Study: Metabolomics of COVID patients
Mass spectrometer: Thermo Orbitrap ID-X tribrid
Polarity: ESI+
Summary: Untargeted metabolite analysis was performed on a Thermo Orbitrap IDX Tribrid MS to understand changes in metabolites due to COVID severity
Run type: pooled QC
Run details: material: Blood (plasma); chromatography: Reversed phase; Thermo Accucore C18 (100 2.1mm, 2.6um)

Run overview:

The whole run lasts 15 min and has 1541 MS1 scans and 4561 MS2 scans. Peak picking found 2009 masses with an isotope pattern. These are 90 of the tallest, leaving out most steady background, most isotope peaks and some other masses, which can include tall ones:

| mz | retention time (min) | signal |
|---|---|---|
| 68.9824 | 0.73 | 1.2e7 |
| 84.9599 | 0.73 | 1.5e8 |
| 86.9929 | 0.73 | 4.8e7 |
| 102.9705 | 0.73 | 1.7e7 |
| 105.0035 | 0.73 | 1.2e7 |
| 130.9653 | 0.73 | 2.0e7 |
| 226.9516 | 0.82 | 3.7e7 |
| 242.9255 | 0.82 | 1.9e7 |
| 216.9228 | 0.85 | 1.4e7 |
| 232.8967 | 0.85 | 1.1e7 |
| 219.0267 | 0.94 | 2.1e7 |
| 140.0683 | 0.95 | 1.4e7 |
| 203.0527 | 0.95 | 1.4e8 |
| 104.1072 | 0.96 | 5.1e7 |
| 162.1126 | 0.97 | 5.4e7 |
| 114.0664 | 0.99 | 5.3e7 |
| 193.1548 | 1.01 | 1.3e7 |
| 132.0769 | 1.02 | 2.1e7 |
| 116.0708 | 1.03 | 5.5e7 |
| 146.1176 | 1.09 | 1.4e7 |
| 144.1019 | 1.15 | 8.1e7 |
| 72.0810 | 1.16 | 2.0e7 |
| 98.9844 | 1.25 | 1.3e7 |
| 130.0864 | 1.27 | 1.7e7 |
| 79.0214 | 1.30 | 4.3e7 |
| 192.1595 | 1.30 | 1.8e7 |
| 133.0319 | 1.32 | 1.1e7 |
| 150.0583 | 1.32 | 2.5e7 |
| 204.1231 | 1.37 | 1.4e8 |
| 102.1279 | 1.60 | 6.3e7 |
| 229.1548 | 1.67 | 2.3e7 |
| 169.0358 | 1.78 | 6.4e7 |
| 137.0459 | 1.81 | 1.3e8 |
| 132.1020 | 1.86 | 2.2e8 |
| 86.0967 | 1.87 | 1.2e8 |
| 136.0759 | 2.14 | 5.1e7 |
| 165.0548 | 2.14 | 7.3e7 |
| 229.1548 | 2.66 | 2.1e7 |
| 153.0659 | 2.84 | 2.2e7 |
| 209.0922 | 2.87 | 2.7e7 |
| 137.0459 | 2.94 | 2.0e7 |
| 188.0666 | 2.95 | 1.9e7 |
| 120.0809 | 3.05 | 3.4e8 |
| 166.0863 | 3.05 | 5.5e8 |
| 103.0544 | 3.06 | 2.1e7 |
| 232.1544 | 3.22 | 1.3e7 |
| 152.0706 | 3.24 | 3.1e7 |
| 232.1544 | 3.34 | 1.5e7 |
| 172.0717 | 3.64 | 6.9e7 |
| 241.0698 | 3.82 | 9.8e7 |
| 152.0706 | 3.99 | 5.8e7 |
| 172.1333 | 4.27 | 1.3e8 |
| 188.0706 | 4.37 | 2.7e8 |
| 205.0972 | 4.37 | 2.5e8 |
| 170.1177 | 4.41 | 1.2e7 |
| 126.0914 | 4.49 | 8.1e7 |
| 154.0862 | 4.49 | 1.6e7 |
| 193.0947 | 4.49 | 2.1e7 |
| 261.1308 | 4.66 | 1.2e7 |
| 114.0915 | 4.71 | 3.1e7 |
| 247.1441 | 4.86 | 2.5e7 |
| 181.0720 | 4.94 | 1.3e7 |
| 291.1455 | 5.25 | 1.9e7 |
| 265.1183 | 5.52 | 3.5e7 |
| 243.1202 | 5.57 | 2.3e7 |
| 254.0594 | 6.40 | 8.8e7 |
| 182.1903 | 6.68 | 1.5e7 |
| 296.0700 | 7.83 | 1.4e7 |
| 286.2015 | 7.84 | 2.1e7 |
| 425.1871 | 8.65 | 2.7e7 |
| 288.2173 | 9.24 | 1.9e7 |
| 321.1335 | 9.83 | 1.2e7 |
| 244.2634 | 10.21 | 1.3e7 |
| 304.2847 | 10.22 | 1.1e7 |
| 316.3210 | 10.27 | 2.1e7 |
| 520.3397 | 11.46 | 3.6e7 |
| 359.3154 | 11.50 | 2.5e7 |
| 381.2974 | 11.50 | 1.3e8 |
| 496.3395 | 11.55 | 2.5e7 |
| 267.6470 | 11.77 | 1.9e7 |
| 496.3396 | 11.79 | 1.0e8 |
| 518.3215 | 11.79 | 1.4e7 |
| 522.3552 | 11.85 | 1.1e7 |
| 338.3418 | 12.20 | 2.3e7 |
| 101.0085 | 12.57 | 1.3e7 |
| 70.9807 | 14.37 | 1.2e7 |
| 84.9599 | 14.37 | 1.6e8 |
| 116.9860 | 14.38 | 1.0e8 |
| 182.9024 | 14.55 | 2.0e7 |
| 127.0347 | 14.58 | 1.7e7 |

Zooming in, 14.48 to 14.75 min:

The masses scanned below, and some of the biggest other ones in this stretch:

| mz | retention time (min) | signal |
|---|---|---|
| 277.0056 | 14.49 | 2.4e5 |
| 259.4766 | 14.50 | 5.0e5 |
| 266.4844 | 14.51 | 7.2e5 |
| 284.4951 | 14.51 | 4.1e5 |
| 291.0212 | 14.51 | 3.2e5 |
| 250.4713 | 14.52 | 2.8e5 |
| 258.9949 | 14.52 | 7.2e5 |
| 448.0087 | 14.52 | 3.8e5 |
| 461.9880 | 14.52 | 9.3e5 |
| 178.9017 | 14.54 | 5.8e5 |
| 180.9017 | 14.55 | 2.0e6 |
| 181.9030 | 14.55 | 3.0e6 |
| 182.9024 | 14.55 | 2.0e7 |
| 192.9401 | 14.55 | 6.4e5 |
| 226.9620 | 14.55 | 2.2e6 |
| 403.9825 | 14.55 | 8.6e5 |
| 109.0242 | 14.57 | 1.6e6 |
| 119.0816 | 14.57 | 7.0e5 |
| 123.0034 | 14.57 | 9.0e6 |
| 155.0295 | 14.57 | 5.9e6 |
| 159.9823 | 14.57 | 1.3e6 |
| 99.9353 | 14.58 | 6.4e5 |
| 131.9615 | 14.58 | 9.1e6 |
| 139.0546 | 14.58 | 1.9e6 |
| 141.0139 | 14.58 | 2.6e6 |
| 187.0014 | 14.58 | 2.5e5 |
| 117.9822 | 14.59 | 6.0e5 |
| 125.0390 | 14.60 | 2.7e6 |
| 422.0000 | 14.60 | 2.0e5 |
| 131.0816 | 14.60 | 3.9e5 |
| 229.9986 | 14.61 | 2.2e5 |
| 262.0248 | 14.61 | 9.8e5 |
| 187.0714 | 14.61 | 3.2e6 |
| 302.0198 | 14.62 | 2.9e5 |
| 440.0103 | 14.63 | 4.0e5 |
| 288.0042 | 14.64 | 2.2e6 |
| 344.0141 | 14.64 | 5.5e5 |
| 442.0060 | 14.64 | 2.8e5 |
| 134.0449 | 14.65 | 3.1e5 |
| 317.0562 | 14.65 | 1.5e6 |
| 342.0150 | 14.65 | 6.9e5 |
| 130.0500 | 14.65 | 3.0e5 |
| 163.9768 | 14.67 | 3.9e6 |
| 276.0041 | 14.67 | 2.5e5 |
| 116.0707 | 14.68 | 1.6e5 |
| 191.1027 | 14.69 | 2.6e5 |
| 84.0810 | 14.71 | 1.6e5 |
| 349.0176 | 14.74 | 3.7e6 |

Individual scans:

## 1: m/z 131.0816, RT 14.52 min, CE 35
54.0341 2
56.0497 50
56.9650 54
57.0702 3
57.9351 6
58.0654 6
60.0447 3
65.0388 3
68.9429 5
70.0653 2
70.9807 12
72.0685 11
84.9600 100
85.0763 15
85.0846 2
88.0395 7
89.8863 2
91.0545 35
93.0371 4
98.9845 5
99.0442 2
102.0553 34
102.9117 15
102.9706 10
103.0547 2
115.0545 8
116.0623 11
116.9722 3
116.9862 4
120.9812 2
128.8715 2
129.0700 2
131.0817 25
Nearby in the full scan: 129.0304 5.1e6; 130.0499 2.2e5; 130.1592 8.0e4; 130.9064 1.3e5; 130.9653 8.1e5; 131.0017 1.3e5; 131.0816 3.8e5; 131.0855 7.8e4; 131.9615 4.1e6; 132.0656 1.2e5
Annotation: Likely formula C5H10N2O2 ([M+H]+, ion C5H11N2O2+). Some main peaks are unassigned, so the spectrum may be mixed. The spectrum may be mixed.

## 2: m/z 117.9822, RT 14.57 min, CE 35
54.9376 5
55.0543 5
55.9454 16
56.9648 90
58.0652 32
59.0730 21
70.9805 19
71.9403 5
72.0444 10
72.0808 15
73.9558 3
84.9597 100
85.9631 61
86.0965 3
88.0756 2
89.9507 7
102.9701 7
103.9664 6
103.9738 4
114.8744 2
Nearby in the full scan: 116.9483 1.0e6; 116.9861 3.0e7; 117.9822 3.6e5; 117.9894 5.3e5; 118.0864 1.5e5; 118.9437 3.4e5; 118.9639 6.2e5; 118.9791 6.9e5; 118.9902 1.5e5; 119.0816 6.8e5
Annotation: Likely inorganic or metal-containing ion. (p = 0.80) The spectrum may be mixed.

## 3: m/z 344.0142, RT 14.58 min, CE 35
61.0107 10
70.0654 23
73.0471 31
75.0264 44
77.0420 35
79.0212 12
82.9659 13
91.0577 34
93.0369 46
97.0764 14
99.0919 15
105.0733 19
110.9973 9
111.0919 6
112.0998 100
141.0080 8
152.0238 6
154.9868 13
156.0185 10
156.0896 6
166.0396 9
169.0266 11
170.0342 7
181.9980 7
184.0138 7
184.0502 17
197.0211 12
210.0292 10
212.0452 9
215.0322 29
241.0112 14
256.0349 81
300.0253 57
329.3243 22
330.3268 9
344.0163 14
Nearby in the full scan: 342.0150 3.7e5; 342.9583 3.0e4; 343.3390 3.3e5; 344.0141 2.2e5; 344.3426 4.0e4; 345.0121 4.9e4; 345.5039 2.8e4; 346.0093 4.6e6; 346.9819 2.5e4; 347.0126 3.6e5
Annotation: Precursor loses CO2 to 300.0253. Fragments with one fitting formula: 111.0919 C6H11N2+, 99.0919 C5H11N2+, 97.0764 C5H9N2+, 70.0654 C4H8N+. No formula scored well. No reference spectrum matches. The spectrum may be mixed.

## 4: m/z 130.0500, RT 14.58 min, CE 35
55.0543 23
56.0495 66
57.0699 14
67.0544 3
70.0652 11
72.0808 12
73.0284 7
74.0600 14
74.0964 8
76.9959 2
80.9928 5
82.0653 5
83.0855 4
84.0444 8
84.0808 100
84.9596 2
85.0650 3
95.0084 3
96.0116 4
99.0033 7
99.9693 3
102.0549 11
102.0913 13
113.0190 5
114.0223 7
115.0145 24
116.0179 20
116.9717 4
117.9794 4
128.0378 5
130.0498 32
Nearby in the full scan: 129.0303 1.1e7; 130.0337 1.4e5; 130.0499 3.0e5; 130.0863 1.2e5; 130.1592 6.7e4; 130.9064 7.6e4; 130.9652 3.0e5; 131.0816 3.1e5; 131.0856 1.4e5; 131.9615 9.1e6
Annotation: Ion formula C5H8NO3+; adduct and structure open. The spectrum may be mixed.

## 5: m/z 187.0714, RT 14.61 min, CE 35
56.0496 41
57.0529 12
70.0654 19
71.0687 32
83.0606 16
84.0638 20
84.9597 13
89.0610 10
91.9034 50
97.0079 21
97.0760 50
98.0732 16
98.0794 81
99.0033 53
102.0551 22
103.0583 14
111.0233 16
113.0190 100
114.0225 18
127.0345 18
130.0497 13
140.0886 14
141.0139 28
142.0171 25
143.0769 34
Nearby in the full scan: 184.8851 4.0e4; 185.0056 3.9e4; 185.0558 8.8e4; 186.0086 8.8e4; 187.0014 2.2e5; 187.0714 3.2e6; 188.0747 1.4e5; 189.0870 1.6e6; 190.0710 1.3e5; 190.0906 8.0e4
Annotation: Ion formula C7H11N2O4+; adduct and structure open. A better scan would help confirm this. Some main peaks are unassigned, so the spectrum may be mixed.

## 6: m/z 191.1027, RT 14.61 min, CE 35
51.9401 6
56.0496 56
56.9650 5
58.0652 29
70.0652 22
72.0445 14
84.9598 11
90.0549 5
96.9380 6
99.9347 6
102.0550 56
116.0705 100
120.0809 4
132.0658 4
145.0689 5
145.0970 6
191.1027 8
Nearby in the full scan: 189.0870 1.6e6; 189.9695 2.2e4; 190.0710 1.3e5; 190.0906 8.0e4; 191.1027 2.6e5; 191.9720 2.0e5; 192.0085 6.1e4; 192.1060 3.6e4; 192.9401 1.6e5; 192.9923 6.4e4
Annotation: Likely formula C7H14N2O4 ([M+H]+, ion C7H15N2O4+). (p = 0.97). Class: Carboxylic acids and derivatives.
Peak assignments:
  56.0496: C3H6N+
  58.0652: C3H8N+
  70.0652: C4H8N+
  72.0445: C3H6NO+
  90.0549: C3H8NO2+
  102.0550: C4H8NO2+ (loss of C3H7NO2)
  116.0705: C5H10NO2+ (loss of C2H5NO2)
  132.0658: C5H10NO3+ (loss of C2H5NO)
  145.0970: C6H13N2O2+ (loss of CH2O2)
  191.1027: C7H15N2O4+ (precursor)

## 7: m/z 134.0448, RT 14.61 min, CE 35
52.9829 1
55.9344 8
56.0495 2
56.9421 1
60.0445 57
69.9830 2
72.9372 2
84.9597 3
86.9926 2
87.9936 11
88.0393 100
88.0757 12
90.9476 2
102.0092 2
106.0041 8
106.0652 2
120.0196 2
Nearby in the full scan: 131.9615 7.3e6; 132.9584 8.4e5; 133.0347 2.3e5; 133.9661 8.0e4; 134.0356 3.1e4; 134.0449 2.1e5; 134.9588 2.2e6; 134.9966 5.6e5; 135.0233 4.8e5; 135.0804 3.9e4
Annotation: [M+H]+ of C4H7NO4, probably Iminodiacetic acid, O=C(O)CNCC(=O)O. (p = 0.79). Class: Carboxylic acids and derivatives.
Possible structures for C4H7NO4 [M+H]+ (probability):
  Iminodiacetic acid, O=C(O)CNCC(=O)O, p=79%
  other, p=21%
Peak assignments:
  60.0445: C2H6NO+ (loss of C2H2O3)
  88.0393: C3H6NO2+ (loss of CH2O2)

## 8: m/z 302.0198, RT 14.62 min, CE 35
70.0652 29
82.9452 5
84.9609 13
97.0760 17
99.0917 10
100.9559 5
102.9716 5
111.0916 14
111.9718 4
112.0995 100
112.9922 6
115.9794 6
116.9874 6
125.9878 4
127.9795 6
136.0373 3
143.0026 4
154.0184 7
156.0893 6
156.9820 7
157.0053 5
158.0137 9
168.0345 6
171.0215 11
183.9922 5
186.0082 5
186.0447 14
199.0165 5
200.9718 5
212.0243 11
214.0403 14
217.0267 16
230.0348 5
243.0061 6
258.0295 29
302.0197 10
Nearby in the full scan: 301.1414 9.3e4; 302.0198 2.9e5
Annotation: Likely iron adduct ion: FeC9H14N2O6+. (p = 0.76)

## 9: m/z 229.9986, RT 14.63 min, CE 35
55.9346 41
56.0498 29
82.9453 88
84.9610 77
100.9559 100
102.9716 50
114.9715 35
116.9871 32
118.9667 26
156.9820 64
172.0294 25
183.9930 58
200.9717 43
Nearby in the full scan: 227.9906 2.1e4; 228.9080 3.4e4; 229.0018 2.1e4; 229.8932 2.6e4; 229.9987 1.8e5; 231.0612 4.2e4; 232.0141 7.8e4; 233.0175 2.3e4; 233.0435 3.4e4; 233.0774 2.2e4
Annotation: Likely inorganic or metal-containing ion. (p = 0.65)

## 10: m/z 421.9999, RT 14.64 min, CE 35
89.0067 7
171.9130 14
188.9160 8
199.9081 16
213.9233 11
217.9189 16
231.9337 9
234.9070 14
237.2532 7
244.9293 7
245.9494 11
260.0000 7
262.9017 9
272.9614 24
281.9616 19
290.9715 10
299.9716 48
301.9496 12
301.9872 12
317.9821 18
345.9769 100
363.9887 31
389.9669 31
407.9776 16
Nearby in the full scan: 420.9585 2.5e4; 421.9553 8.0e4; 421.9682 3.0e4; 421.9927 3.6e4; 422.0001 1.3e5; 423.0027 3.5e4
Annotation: Likely inorganic or metal-containing ion. (p = 0.65) The spectrum may be mixed.

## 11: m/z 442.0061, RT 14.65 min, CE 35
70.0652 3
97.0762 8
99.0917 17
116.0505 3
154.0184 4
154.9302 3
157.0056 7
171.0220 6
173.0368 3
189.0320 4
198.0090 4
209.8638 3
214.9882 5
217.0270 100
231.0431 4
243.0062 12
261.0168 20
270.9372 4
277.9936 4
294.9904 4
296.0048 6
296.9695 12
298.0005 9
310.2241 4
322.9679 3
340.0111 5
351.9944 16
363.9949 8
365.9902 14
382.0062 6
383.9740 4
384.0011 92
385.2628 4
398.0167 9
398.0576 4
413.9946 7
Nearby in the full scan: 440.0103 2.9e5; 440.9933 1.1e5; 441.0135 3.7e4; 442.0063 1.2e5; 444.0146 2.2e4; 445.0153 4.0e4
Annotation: Fragments with one fitting formula: 99.0917 C5H11N2+, 97.0762 C5H9N2+. Ranked ion formulas (unconfirmed): C10H13N5O11PS+ 0.16. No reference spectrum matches.

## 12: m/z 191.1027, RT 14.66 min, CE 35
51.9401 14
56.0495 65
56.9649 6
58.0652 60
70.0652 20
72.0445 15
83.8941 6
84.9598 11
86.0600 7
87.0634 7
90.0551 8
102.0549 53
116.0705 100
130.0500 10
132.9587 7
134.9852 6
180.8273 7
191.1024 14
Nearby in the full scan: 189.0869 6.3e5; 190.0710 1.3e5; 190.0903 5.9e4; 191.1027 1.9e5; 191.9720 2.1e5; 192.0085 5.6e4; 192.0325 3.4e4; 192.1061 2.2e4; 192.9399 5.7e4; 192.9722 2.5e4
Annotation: Likely formula C7H14N2O4 ([M+H]+, ion C7H15N2O4+). (p = 0.97). Class: Carboxylic acids and derivatives.
Peak assignments:
  56.0495: C3H6N+
  58.0652: C3H8N+
  70.0652: C4H8N+
  72.0445: C3H6NO+
  86.0600: C4H8NO+
  90.0551: C3H8NO2+
  102.0549: C4H8NO2+ (loss of C3H7NO2)
  116.0705: C5H10NO2+ (loss of C2H5NO2)
  130.0500: C5H8NO3+ (loss of C2H7NO)
  191.1024: C7H15N2O4+ (precursor)

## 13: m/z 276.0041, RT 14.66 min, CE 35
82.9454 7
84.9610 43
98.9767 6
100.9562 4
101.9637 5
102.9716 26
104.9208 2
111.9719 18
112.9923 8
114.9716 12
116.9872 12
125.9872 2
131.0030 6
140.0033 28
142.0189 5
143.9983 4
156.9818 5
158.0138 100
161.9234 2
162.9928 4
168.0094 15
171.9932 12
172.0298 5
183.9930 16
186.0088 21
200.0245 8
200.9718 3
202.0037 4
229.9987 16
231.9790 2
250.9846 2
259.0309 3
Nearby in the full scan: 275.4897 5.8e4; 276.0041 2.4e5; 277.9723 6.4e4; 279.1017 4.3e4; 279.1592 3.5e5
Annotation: Likely iron adduct ion: FeC7H12N2O6+. (p = 0.91)

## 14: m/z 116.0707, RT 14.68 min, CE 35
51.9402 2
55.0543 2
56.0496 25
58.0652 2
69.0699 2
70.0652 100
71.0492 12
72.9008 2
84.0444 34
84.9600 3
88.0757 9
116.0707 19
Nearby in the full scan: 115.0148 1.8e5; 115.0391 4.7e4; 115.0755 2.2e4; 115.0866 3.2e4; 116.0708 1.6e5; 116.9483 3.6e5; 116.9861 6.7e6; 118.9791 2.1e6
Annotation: Ion formula C5H10NO2+; adduct and structure open. (p = 1.00). Class: Carboxylic acids and derivatives.
Peak assignments:
  56.0496: C3H6N+ (loss of C2H4O2)
  70.0652: C4H8N+ (loss of CH2O2)
  71.0492: C4H7O+ (loss of CH3NO)
  84.0444: C4H6NO+ (loss of CH4O)
  88.0757: C4H10NO+ (loss of CO)
  116.0707: C5H10NO2+ (precursor)

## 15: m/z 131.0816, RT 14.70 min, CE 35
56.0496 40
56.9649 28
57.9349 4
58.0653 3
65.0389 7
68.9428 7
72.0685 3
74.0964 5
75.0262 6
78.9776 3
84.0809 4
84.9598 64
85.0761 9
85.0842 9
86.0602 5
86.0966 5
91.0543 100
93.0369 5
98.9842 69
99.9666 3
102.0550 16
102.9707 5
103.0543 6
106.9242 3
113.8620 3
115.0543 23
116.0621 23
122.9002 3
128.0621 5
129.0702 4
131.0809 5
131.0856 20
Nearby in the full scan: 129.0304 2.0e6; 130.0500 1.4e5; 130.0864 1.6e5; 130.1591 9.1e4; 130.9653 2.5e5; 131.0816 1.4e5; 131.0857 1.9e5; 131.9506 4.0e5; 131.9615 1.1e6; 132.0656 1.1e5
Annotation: Likely formula C5H10N2O2 ([M+H]+, ion C5H11N2O2+). Some main peaks are unassigned, so the spectrum may be mixed. The spectrum may be mixed.

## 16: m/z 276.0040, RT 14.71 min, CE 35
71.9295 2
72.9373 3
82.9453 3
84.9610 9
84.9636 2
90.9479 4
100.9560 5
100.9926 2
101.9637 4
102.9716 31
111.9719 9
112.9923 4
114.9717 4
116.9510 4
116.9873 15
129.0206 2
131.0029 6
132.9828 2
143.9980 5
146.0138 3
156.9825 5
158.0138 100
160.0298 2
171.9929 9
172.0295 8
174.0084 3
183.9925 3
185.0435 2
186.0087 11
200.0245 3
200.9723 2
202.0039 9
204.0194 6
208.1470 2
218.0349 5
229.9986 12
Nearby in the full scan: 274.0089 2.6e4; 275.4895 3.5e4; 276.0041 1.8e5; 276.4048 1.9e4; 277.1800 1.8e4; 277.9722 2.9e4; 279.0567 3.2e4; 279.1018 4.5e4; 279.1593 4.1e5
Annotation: Likely iron adduct ion: FeC7H12N2O6+. (p = 0.91)

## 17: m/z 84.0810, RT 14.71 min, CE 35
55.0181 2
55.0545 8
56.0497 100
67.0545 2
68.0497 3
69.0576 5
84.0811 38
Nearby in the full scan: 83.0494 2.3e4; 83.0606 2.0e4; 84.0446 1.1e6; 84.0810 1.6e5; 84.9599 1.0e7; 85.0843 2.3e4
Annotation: Ion formula C5H10N+; adduct and structure open. (p = 1.00).
Possible structures (probability):
  Prolinol, OCC1CCCN1 as [M+H-H2O]+, p=7%
  piperidin-3-ol, OC1CCCNC1 as [M+H-H2O]+, p=7%
  Tetrahydropyridine, C1=CNCCC1 as [M+H]+, p=5%
  other, p=81%
Peak assignments:
  55.0545: C4H7+ (loss of CH3N)
  56.0497: C3H6N+ (loss of C2H4)
  84.0811: C5H10N+ (precursor)

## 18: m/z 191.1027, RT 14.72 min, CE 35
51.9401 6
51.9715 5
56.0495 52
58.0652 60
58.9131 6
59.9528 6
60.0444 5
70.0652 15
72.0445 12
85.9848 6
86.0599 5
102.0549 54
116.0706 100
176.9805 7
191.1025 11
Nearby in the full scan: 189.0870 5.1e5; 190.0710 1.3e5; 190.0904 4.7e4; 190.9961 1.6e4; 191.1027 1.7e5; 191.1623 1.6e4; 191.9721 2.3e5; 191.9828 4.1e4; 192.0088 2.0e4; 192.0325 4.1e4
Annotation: Likely formula C7H14N2O4 ([M+H]+, ion C7H15N2O4+). (p = 0.97). Class: Carboxylic acids and derivatives.
Peak assignments:
  56.0495: C3H6N+
  58.0652: C3H8N+
  60.0444: C2H6NO+
  70.0652: C4H8N+
  72.0445: C3H6NO+
  86.0599: C4H8NO+
  102.0549: C4H8NO2+ (loss of C3H7NO2)
  116.0706: C5H10NO2+ (loss of C2H5NO2)
  191.1025: C7H15N2O4+ (precursor)

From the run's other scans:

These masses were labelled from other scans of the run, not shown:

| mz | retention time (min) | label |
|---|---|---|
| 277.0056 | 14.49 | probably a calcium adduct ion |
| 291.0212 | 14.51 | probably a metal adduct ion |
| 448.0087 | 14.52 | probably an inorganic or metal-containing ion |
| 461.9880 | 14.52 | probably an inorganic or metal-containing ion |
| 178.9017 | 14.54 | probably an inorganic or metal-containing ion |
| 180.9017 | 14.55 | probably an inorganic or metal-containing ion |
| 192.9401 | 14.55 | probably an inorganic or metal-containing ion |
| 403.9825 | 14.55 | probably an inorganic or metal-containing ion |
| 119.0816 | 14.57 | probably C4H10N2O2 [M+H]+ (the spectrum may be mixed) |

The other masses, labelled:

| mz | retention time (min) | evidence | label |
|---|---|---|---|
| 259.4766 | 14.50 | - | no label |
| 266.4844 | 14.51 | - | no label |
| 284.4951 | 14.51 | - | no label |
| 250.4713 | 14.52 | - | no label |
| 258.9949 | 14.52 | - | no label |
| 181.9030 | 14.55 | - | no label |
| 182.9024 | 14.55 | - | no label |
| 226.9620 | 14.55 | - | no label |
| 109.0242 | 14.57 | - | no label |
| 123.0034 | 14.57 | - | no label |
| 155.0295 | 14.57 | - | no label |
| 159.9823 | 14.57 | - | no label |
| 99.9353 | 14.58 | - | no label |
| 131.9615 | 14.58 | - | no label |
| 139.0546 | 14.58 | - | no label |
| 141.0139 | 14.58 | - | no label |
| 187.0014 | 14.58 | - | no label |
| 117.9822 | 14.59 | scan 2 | probably an inorganic or metal-containing ion |
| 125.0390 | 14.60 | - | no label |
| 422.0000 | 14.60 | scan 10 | probably an inorganic or metal-containing ion |
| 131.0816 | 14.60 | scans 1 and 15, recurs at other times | probably C5H10N2O2 [M+H]+ (the spectrum may be mixed) (perhaps background, or a peak's tail) |
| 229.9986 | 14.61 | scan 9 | probably an inorganic or metal-containing ion |
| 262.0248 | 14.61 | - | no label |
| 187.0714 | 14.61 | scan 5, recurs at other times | probably C7H11N2O4+ (the spectrum may be mixed) (perhaps background, or a peak's tail) |
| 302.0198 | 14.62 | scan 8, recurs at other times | probably an iron adduct ion (perhaps background, or a peak's tail) |
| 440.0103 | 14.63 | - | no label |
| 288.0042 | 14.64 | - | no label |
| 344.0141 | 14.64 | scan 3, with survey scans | probably an isotope peak of 342.0150 |
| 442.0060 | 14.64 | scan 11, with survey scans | probably an isotope peak of 440.0103 |
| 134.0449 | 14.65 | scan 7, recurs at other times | likely Iminodiacetic acid, C4H7NO4 [M+H]+ (perhaps background, or a peak's tail) |
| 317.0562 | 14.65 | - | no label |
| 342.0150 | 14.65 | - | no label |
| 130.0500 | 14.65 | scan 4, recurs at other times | probably C5H8NO3+ (the spectrum may be mixed) (perhaps background, or a peak's tail) |
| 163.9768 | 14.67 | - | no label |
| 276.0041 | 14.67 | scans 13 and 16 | probably an iron adduct ion |
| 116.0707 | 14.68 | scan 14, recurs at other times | C5H10NO2+ (perhaps background, or a peak's tail) |
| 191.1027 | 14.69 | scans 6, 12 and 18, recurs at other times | probably C7H14N2O4 [M+H]+ (perhaps background, or a peak's tail) |
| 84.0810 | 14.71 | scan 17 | C5H10N+ |
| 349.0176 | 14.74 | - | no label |